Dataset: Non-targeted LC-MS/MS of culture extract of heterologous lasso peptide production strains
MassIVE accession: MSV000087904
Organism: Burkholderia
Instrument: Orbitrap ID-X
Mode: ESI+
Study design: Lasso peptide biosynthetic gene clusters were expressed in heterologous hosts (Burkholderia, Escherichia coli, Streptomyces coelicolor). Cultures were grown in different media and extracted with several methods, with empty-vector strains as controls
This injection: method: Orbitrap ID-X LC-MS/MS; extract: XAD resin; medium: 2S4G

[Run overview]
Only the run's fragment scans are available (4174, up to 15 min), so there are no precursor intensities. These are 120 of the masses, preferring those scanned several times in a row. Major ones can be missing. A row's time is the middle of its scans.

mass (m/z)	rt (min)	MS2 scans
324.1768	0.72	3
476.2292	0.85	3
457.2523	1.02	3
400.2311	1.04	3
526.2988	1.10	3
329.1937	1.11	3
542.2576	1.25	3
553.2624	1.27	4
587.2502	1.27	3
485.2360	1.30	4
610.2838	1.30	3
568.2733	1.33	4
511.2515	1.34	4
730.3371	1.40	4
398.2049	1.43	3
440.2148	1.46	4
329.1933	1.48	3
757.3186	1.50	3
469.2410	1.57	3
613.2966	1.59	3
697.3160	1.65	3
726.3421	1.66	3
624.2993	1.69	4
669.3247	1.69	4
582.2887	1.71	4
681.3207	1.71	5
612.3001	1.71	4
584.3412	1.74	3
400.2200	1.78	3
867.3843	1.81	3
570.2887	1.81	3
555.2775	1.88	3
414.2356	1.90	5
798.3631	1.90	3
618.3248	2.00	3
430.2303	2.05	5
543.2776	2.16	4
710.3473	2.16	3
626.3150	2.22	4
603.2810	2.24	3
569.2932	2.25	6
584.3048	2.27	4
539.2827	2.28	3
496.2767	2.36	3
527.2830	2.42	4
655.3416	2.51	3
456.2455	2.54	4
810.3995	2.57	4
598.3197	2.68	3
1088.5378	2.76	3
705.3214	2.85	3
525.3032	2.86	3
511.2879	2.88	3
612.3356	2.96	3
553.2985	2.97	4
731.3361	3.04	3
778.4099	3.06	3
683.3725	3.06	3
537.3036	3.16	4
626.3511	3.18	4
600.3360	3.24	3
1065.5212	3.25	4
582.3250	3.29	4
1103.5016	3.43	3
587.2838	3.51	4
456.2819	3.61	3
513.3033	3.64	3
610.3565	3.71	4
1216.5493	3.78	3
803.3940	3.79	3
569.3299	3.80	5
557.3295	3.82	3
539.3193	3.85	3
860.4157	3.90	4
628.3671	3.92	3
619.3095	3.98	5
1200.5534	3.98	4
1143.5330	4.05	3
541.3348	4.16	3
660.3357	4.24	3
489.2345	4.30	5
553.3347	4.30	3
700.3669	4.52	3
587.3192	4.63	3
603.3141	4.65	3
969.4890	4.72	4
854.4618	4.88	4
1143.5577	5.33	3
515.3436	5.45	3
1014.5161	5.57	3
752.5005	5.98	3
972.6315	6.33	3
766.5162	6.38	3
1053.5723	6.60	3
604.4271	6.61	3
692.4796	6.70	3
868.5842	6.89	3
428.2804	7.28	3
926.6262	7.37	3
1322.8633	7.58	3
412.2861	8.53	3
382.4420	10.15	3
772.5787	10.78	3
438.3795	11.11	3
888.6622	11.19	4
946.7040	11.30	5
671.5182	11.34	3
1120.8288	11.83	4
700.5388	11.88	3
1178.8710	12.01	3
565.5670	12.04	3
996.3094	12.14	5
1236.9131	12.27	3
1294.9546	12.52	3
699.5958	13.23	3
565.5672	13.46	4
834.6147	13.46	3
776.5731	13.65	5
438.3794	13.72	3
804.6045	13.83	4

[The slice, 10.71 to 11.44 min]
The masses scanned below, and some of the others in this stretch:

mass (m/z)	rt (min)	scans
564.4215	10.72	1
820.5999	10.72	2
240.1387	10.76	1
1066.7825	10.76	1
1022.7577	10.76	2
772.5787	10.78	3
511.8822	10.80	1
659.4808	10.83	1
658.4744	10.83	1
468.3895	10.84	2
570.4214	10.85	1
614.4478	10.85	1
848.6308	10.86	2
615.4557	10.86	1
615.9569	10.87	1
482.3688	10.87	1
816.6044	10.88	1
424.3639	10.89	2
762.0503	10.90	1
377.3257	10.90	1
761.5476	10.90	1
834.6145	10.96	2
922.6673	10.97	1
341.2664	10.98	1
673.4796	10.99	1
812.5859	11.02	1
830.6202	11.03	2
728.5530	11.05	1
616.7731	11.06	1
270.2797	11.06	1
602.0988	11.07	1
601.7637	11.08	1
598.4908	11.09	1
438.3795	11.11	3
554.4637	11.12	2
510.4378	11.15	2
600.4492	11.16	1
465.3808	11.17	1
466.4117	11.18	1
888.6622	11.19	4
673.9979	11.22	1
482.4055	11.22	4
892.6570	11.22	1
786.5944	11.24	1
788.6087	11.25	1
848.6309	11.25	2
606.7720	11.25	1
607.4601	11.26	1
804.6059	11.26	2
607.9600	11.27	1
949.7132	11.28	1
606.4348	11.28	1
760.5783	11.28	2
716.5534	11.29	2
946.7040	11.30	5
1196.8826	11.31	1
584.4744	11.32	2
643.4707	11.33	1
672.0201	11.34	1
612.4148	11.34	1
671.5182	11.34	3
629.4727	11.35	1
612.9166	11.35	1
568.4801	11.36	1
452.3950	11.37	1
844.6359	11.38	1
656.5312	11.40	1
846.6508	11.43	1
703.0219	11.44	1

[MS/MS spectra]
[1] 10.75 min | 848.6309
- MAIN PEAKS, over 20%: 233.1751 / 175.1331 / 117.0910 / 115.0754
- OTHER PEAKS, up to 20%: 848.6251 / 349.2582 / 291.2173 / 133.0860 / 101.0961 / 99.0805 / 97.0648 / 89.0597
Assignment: Best ion formula, uncertain: C42H90NO15+.
Possible structures for C42H86O15 [M+NH4]+ (probability):
- 18% CC(O)COC(C)COC(C)COC(C)COC(C)COC(C)COC(C)COC(C)COC(C)COC(C)COC(C)COC(C)COC(C)COC(C)CO
- 3% OCCCOCCCOCCCOCCCOCCCOCCCOCCCOCCCOCCCOCCCOCCCOCCCOCCCOCCCO
- 79% none of these
Assigned peaks:
- m/z 89.0597 C4H9O2+
- m/z 97.0648 C6H9O+
- m/z 99.0805 C6H11O+
- m/z 101.0961 C6H13O+
- m/z 115.0754 C6H11O2+
- m/z 117.0910 C6H13O2+
- m/z 133.0860 C6H13O3+
- m/z 175.1331 C9H19O3+
- m/z 233.1751 C12H25O4+
- m/z 291.2173 C15H31O5+
- m/z 349.2582 C18H37O6+
- m/z 848.6251 C42H90NO15+ precursor

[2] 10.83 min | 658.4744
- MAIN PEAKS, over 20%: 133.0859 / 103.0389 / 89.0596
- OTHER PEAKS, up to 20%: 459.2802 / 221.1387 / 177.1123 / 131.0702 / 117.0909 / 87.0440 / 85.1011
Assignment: Level 3: related to the [M+NH4]+ ion of Polidocanol, CCCCCCCCCCCCOCCOCCOCCOCCOCCOCCOCCOCCOCCO, with +C2H2O2 (+58.0055 Da). Likely C32H64O12, observed as [M+NH4]+. Treat the relationship as a lead only.
Assigned peaks:
- m/z 85.1011 C6H13+
- m/z 87.0440 C4H7O2+
- m/z 89.0596 C4H9O2+
- m/z 103.0389 C4H7O3+
- m/z 117.0909 C6H13O2+
- m/z 131.0702 C6H11O3+
- m/z 133.0859 C6H13O3+
- m/z 177.1123 C8H17O4+
- m/z 221.1387 C10H21O5+

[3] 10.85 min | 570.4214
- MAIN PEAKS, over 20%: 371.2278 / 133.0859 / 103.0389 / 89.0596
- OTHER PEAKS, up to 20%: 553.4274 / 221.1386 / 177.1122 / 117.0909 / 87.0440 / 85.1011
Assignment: Level 3: related to the [M+NH4]+ ion of Polidocanol, CCCCCCCCCCCCOCCOCCOCCOCCOCCOCCOCCOCCOCCO, with -C2H6 (-30.0470 Da). Likely C28H56O10, observed as [M+NH4]+. The scaffold is a hypothesis.
Assigned peaks:
- m/z 85.1011 C6H13+
- m/z 87.0440 C4H7O2+
- m/z 89.0596 C4H9O2+
- m/z 103.0389 C4H7O3+
- m/z 117.0909 C6H13O2+
- m/z 133.0859 C6H13O3+
- m/z 177.1122 C8H17O4+
- m/z 221.1386 C10H21O5+
- m/z 371.2278 C16H35O9+

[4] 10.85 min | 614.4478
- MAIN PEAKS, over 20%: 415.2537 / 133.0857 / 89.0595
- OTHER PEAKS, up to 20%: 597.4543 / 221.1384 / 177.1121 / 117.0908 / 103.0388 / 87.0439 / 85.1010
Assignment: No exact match. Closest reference: Polidocanol, CCCCCCCCCCCCOCCOCCOCCOCCOCCOCCOCCOCCOCCO ([M+NH4]+ 600.4681), shifted by +13.9793 (+O -H2). Ion C30H64NO11+, neutral C30H60O11. The link is tentative.
Assigned peaks:
- m/z 85.1010 C6H13+
- m/z 87.0439 C4H7O2+
- m/z 89.0595 C4H9O2+
- m/z 103.0388 C4H7O3+
- m/z 117.0908 C6H13O2+
- m/z 133.0857 C6H13O3+
- m/z 177.1121 C8H17O4+
- m/z 221.1384 C10H21O5+
- m/z 415.2537 C18H39O10+

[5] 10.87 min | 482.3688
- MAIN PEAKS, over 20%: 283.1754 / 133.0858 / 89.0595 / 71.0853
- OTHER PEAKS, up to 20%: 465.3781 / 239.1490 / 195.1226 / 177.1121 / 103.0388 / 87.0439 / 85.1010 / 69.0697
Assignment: Likely formula C24H48O8 ([M+NH4]+, ion C24H52NO8+).
Possible structures for C24H48O8 [M+NH4]+ (probability):
- 24% 3,6,9,12,15,18-Hexaoxatriacontanoic acid, CCCCCCCCCCCCOCCOCCOCCOCCOCCOCC(=O)O
- 76% none of these
Assigned peaks:
- m/z 69.0697 C5H9+
- m/z 71.0853 C5H11+
- m/z 85.1010 C6H13+
- m/z 87.0439 C4H7O2+
- m/z 89.0595 C4H9O2+
- m/z 103.0388 C4H7O3+
- m/z 133.0858 C6H13O3+
- m/z 177.1121 C8H17O4+
- m/z 195.1226 C8H19O5+
- m/z 239.1490 C10H23O6+
- m/z 283.1754 C12H27O7+

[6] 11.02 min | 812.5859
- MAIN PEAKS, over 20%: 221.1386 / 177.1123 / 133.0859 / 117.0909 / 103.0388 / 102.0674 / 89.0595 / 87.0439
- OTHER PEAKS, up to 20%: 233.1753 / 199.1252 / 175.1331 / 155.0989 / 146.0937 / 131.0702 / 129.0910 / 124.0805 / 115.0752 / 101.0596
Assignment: Low-mass fragments fit 133.0859 C6H13O3+, 131.0702 C6H11O3+, 129.0910 C7H13O2+, 117.0909 C6H13O2+, 115.0752 C6H11O2+, 103.0388 C4H7O3+, 101.0596 C5H9O2+, 89.0595 C4H9O2+, 87.0439 C4H7O2+. Often a marker: 133.0859 (polyethylene glycol unit), 89.0595 (polyethylene glycol unit); isomers are possible. Formula: undetermined. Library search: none.

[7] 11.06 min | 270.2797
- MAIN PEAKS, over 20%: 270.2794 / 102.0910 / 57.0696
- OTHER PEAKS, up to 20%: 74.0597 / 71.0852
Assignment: Likely formula C17H35NO ([M+H]+, ion C17H36NO+).
Assigned peaks:
- m/z 57.0696 C4H9+
- m/z 71.0852 C5H11+
- m/z 74.0597 C3H8NO+
- m/z 102.0910 C5H12NO+
- m/z 270.2794 C17H36NO+ precursor

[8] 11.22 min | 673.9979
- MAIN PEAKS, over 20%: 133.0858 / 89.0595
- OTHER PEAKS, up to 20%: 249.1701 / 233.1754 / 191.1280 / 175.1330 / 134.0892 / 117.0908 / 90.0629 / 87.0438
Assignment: Low-mass fragments fit 133.0858 C6H13O3+, 117.0908 C6H13O2+, 89.0595 C4H9O2+, 87.0438 C4H7O2+. Often a marker: 133.0858 (polyethylene glycol unit), 89.0595 (polyethylene glycol unit); isomers are possible. Formula: undetermined. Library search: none.

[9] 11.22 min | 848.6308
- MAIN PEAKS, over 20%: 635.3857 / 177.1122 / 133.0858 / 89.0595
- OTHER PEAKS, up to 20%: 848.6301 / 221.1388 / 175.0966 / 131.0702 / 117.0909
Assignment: Best ion formula, uncertain: C42H90NO15+.
Possible structures for C42H86O15 [M+NH4]+ (probability):
- 46% CCCCCCCCCCCCCCOCCOCCOCCOCCOCCOCCOCCOCCOCCOCCOCCOCCOCCOCCO
- 54% none of these
Assigned peaks:
- m/z 89.0595 C4H9O2+
- m/z 117.0909 C6H13O2+
- m/z 131.0702 C6H11O3+
- m/z 133.0858 C6H13O3+
- m/z 175.0966 C8H15O4+
- m/z 177.1122 C8H17O4+
- m/z 221.1388 C10H21O5+
- m/z 635.3857 C28H59O15+
- m/z 848.6301 C42H90NO15+ precursor

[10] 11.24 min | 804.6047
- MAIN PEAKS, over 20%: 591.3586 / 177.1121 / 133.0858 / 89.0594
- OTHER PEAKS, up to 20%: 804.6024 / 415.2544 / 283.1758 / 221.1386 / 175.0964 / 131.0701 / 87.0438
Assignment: Best ion formula, uncertain: C40H86NO14+.
Possible structures for C40H82O14 [M+NH4]+ (probability):
- 42% CCCCCCCCCCCCCCOCCOCCOCCOCCOCCOCCOCCOCCOCCOCCOCCOCCOCCO
- 58% none of these
Assigned peaks:
- m/z 87.0438 C4H7O2+
- m/z 89.0594 C4H9O2+
- m/z 131.0701 C6H11O3+
- m/z 133.0858 C6H13O3+
- m/z 175.0964 C8H15O4+
- m/z 177.1121 C8H17O4+
- m/z 221.1386 C10H21O5+
- m/z 283.1758 C12H27O7+
- m/z 415.2544 C18H39O10+
- m/z 591.3586 C26H55O14+
- m/z 804.6024 C40H86NO14+ precursor

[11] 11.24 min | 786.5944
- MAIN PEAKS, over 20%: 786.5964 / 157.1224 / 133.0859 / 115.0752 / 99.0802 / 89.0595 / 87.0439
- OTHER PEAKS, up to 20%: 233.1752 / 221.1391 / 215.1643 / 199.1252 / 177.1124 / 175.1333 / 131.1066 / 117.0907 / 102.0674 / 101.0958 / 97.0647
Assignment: Low-mass fragments fit 157.1224 C9H17O2+, 133.0859 C6H13O3+, 131.1066 C7H15O2+, 115.0752 C6H11O2+, 99.0802 C6H11O+, 97.0647 C6H9O+, 89.0595 C4H9O2+, 87.0439 C4H7O2+. Often a marker: 133.0859 (polyethylene glycol unit), 89.0595 (polyethylene glycol unit); isomers are possible. Formula: undetermined. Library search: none.

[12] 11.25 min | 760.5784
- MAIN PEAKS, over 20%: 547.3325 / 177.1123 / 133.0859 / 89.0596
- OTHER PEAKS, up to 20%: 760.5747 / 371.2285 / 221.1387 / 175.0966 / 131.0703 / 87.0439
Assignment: Likely formula C38H78O13 ([M+NH4]+, ion C38H82NO13+).
Possible structures for C38H78O13 [M+NH4]+ (probability):
- 36% CCCCCCCCCCCCCCOCCOCCOCCOCCOCCOCCOCCOCCOCCOCCOCCOCCO
- 3% CCCCCCCCCCCCC(C)OCCOCCOCCOCCOCCOCCOCCOCCOCCOCCOCCOCCO (in silico)
- 61% none of these
Assigned peaks:
- m/z 87.0439 C4H7O2+
- m/z 89.0596 C4H9O2+
- m/z 131.0703 C6H11O3+
- m/z 133.0859 C6H13O3+
- m/z 175.0966 C8H15O4+
- m/z 177.1123 C8H17O4+
- m/z 221.1387 C10H21O5+
- m/z 371.2285 C16H35O9+
- m/z 547.3325 C24H51O13+
- m/z 760.5747 C38H82NO13+ precursor

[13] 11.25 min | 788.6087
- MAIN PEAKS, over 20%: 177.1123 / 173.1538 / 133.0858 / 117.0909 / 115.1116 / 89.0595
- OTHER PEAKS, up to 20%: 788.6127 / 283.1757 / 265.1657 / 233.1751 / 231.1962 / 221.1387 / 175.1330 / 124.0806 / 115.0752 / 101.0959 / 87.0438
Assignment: Likely formula C40H82O13 ([M+NH4]+, ion C40H86NO13+). A better scan would help confirm this.
Possible structures for C40H82O13 [M+NH4]+ (probability):
- 29% CCCCCCCCCCCCCCCCOCCOCCOCCOCCOCCOCCOCCOCCOCCOCCOCCOCCO
- 4% CCCCCCCCC(CCCCCC)COCCOCCOCCOCCOCCOCCOCCOCCOCCOCCOCCOCCO
- 67% none of these
Assigned peaks:
- m/z 87.0438 C4H7O2+
- m/z 89.0595 C4H9O2+
- m/z 101.0959 C6H13O+
- m/z 115.0752 C6H11O2+
- m/z 115.1116 C7H15O+
- m/z 117.0909 C6H13O2+
- m/z 133.0858 C6H13O3+
- m/z 173.1538 C10H21O2+
- m/z 175.1330 C9H19O3+
- m/z 177.1123 C8H17O4+
- m/z 221.1387 C10H21O5+
- m/z 231.1962 C13H27O3+
- m/z 233.1751 C12H25O4+
- m/z 265.1657 C12H25O6+
- m/z 283.1757 C12H27O7+
- m/z 788.6127 C40H86NO13+ precursor

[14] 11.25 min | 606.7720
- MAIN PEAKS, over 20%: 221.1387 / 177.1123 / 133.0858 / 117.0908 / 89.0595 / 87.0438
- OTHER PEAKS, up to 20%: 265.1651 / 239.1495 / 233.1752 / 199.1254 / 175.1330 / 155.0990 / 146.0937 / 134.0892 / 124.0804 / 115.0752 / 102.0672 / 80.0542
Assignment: Low-mass fragments fit 133.0858 C6H13O3+, 117.0908 C6H13O2+, 115.0752 C6H11O2+, 89.0595 C4H9O2+, 87.0438 C4H7O2+. Often a marker: 133.0858 (polyethylene glycol unit), 89.0595 (polyethylene glycol unit); isomers are possible. Formula: undetermined. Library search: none.

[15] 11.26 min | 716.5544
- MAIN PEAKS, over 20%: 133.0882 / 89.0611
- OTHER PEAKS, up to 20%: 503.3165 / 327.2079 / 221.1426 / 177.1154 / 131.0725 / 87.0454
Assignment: Best ion formula, uncertain: C36H78NO12+. A better scan would help confirm this.

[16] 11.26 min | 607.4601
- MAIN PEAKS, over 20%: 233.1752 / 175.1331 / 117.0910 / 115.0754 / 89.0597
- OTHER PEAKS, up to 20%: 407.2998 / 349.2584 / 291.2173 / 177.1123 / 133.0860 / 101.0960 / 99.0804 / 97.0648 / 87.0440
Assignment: Low-mass fragments fit 133.0860 C6H13O3+, 117.0910 C6H13O2+, 115.0754 C6H11O2+, 99.0804 C6H11O+, 97.0648 C6H9O+, 89.0597 C4H9O2+, 87.0440 C4H7O2+. Often a marker: 133.0860 (polyethylene glycol unit), 89.0597 (polyethylene glycol unit); isomers are possible. Formula: undetermined. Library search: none.

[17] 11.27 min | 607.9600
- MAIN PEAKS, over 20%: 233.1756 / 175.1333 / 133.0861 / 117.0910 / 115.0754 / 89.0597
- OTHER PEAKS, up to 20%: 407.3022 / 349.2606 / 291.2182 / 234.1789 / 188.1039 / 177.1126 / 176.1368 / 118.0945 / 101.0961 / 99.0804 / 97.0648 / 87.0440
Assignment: Low-mass fragments fit 133.0861 C6H13O3+, 117.0910 C6H13O2+, 115.0754 C6H11O2+, 101.0961 C6H13O+, 99.0804 C6H11O+, 97.0648 C6H9O+, 89.0597 C4H9O2+, 87.0440 C4H7O2+. Often a marker: 133.0861 (polyethylene glycol unit), 89.0597 (polyethylene glycol unit); isomers are possible. Formula: undetermined. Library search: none.

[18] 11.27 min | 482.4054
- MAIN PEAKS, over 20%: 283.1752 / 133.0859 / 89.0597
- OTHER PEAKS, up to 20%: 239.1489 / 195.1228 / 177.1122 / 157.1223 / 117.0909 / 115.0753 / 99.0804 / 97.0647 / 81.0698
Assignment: Likely formula C25H52O7 ([M+NH4]+, ion C25H56NO7+). Likely class: Organooxygen compounds.
Possible structures for C25H52O7 [M+NH4]+ (probability):
- 27% CCCCCCCCCCCCCOCCOCCOCCOCCOCCOCCO
- 8% CCCCCCCCCCCC(C)OCCOCCOCCOCCOCCOCCO (in silico)
- 65% none of these
Assigned peaks:
- m/z 81.0698 C6H9+
- m/z 97.0647 C6H9O+
- m/z 99.0804 C6H11O+
- m/z 115.0753 C6H11O2+
- m/z 117.0909 C6H13O2+
- m/z 157.1223 C9H17O2+
- m/z 195.1228 C8H19O5+
- m/z 239.1489 C10H23O6+
- m/z 283.1752 C12H27O7+

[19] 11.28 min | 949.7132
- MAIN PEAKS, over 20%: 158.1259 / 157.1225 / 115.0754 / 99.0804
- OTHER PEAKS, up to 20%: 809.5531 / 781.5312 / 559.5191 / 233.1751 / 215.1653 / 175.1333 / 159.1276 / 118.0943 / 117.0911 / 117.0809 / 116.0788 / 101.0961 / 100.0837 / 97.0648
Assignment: Low-mass fragments fit 157.1225 C9H17O2+, 117.0911 C6H13O2+, 115.0754 C6H11O2+, 101.0961 C6H13O+, 99.0804 C6H11O+, 97.0648 C6H9O+. Formula: undetermined. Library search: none.

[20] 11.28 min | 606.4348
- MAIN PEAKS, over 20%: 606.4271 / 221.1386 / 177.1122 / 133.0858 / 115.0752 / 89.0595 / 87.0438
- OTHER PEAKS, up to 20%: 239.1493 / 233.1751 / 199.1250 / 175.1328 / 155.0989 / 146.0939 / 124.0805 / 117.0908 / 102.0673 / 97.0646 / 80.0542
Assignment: Best ion formula, uncertain: C30H65KNO8+. This ion alone may not settle the call.
Assigned peaks:
- m/z 87.0438 C4H7O2+
- m/z 97.0646 C6H9O+
- m/z 115.0752 C6H11O2+
- m/z 117.0908 C6H13O2+
- m/z 175.1328 C9H19O3+
- m/z 233.1751 C12H25O4+
- m/z 239.1493 C10H23O6+

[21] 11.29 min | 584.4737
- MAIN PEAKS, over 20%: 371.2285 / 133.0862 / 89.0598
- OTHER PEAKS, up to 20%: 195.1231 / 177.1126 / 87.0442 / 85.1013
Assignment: Tentatively CCCCCCCCCCCCCCOCCOCCOCCOCCOCCOCCOCCOCCO or a related isomer (C30H62O9, [M+NH4]+).
Assigned peaks:
- m/z 85.1013 C6H13+
- m/z 87.0442 C4H7O2+
- m/z 89.0598 C4H9O2+
- m/z 133.0862 C6H13O3+
- m/z 177.1126 C8H17O4+
- m/z 195.1231 C8H19O5+
- m/z 371.2285 C16H35O9+

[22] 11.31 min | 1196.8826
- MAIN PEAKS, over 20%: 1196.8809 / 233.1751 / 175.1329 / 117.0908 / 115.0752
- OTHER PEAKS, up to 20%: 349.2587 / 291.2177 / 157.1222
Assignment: Likely formula C60H122O21 ([M+NH4]+, ion C60H126NO21+). Likely class: Organooxygen compounds.
Possible structures for C60H122O21 [M+NH4]+ (probability):
- 48% CC(O)COC(C)COC(C)COC(C)COC(C)COC(C)COC(C)COC(C)COC(C)COC(C)COC(C)COC(C)COC(C)COC(C)COC(C)COC(C)COC(C)COC(C)COC(C)COC(C)CO
- 52% none of these
Assigned peaks:
- m/z 115.0752 C6H11O2+
- m/z 117.0908 C6H13O2+
- m/z 157.1222 C9H17O2+
- m/z 175.1329 C9H19O3+
- m/z 233.1751 C12H25O4+
- m/z 291.2177 C15H31O5+
- m/z 349.2587 C18H37O6+
- m/z 1196.8809 C60H126NO21+ precursor

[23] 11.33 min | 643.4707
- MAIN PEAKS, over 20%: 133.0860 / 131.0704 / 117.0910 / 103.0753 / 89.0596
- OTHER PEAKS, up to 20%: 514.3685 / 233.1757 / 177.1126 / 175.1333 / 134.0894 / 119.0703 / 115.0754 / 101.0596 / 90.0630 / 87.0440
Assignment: Low-mass fragments fit 133.0860 C6H13O3+, 131.0704 C6H11O3+, 119.0703 C5H11O3+, 117.0910 C6H13O2+, 115.0754 C6H11O2+, 103.0753 C5H11O2+, 101.0596 C5H9O2+, 89.0596 C4H9O2+, 87.0440 C4H7O2+. Often a marker: 133.0860 (polyethylene glycol unit), 89.0596 (polyethylene glycol unit); isomers are possible. Formula: undetermined. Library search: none.

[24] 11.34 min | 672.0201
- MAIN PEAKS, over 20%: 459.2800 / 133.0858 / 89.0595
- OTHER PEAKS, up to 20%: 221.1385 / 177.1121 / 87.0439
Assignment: Low-mass fragments fit 133.0858 C6H13O3+, 89.0595 C4H9O2+, 87.0439 C4H7O2+. Often a marker: 133.0858 (polyethylene glycol unit), 89.0595 (polyethylene glycol unit); isomers are possible. Formula: undetermined. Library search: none.

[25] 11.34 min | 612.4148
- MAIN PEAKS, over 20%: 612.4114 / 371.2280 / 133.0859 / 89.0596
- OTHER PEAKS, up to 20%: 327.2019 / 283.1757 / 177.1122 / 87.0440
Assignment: Low-mass fragments fit 133.0859 C6H13O3+, 89.0596 C4H9O2+, 87.0440 C4H7O2+. Often a marker: 133.0859 (polyethylene glycol unit), 89.0596 (polyethylene glycol unit); isomers are possible. Formula: undetermined. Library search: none.

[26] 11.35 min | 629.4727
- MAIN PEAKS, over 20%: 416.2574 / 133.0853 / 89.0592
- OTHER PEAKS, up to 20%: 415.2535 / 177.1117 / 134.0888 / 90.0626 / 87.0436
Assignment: Low-mass fragments fit 89.0592 C4H9O2+, 87.0436 C4H7O2+. Often a marker: 89.0592 (polyethylene glycol unit); isomers are possible. Formula: undetermined. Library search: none.

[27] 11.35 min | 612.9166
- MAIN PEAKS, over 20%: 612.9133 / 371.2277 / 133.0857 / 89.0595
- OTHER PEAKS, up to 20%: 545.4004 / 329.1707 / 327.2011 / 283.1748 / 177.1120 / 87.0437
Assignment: Low-mass fragments fit 133.0857 C6H13O3+, 89.0595 C4H9O2+, 87.0437 C4H7O2+. Often a marker: 133.0857 (polyethylene glycol unit), 89.0595 (polyethylene glycol unit); isomers are possible. Formula: undetermined. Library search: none.

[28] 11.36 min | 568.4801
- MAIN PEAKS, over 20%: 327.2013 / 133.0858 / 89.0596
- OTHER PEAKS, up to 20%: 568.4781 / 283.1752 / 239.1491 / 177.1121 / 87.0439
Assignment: Tentatively CCCCCCCCCCCCCCCCOCCOCCOCCOCCOCCOCCOCCO or a related isomer (C30H62O8, [M+NH4]+).
Assigned peaks:
- m/z 87.0439 C4H7O2+
- m/z 239.1491 C10H23O6+
- m/z 283.1752 C12H27O7+
- m/z 327.2013 C14H31O8+
- m/z 568.4781 C30H66NO8+ precursor

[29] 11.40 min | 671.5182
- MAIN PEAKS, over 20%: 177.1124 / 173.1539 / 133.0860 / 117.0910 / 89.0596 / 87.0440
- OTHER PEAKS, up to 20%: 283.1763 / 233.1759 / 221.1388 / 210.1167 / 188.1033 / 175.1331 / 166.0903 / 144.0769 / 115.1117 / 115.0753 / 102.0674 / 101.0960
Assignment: Low-mass fragments fit 173.1539 C10H21O2+, 144.0769 C5H10N3O2+, 133.0860 C6H13O3+, 117.0910 C6H13O2+, 115.1117 C7H15O+, 115.0753 C6H11O2+, 101.0960 C6H13O+, 89.0596 C4H9O2+, 87.0440 C4H7O2+. Often a marker: 133.0860 (polyethylene glycol unit), 89.0596 (polyethylene glycol unit); isomers are possible. Formula: undetermined. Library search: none.

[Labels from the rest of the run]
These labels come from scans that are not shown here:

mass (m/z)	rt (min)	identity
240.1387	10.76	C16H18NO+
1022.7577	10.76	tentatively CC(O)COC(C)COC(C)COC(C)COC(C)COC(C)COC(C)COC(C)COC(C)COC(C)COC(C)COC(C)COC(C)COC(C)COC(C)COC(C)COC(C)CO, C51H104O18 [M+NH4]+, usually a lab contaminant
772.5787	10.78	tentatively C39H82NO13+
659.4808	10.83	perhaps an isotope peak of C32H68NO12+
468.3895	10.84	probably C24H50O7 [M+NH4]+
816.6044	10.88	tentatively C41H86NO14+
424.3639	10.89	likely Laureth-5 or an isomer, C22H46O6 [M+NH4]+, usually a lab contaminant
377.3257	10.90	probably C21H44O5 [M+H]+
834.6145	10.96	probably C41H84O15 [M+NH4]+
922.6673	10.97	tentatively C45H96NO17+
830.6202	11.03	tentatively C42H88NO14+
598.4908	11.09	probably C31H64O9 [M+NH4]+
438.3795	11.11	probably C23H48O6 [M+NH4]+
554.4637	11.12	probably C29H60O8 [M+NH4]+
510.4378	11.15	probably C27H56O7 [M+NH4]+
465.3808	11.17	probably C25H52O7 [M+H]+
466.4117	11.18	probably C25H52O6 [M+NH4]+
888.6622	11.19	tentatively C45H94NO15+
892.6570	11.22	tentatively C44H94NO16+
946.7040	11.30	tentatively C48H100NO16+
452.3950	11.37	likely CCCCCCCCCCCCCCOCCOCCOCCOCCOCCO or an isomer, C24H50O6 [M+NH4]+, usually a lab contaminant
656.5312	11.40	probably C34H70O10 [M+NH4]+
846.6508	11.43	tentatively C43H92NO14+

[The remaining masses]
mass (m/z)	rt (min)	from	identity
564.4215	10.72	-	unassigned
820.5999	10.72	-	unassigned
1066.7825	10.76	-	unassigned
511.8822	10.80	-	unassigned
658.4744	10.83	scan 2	probably C32H64O12 [M+NH4]+
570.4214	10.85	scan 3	probably C28H56O10 [M+NH4]+
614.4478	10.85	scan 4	probably C30H60O11 [M+NH4]+
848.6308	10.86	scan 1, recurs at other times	tentatively C42H90NO15+ (perhaps background, or a peak's tail)
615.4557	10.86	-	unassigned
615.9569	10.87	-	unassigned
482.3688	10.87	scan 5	probably C24H48O8 [M+NH4]+
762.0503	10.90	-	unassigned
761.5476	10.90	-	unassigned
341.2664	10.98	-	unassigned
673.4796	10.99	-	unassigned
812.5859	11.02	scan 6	unassigned
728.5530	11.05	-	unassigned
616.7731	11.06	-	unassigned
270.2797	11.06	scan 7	probably C17H35NO [M+H]+
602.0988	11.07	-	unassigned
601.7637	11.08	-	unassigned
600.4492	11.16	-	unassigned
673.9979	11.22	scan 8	unassigned
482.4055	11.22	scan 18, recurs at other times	probably C25H52O7 [M+NH4]+ (perhaps background, or a peak's tail)
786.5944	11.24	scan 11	unassigned
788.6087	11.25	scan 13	probably C40H82O13 [M+NH4]+
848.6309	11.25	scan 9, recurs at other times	tentatively C42H90NO15+ (perhaps background, or a peak's tail)
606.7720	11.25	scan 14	unassigned
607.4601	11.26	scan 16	unassigned
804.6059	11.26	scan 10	tentatively C40H86NO14+
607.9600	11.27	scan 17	unassigned
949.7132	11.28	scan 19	unassigned
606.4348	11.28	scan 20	tentatively C30H65KNO8+
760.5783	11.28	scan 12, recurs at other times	probably C38H78O13 [M+NH4]+ (perhaps background, or a peak's tail)
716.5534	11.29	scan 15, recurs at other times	tentatively C36H78NO12+ (perhaps background, or a peak's tail)
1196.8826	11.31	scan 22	probably C60H122O21 [M+NH4]+
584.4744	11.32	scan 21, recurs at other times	tentatively CCCCCCCCCCCCCCOCCOCCOCCOCCOCCOCCOCCOCCO or an isomer, C30H62O9 [M+NH4]+, usually a lab contaminant (perhaps background, or a peak's tail)
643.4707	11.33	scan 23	unassigned
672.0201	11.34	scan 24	unassigned
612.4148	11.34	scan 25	unassigned
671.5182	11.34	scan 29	unassigned
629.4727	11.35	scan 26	unassigned
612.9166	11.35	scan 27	unassigned
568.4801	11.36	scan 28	tentatively CCCCCCCCCCCCCCCCOCCOCCOCCOCCOCCOCCOCCO or an isomer, C30H62O8 [M+NH4]+, usually a lab contaminant
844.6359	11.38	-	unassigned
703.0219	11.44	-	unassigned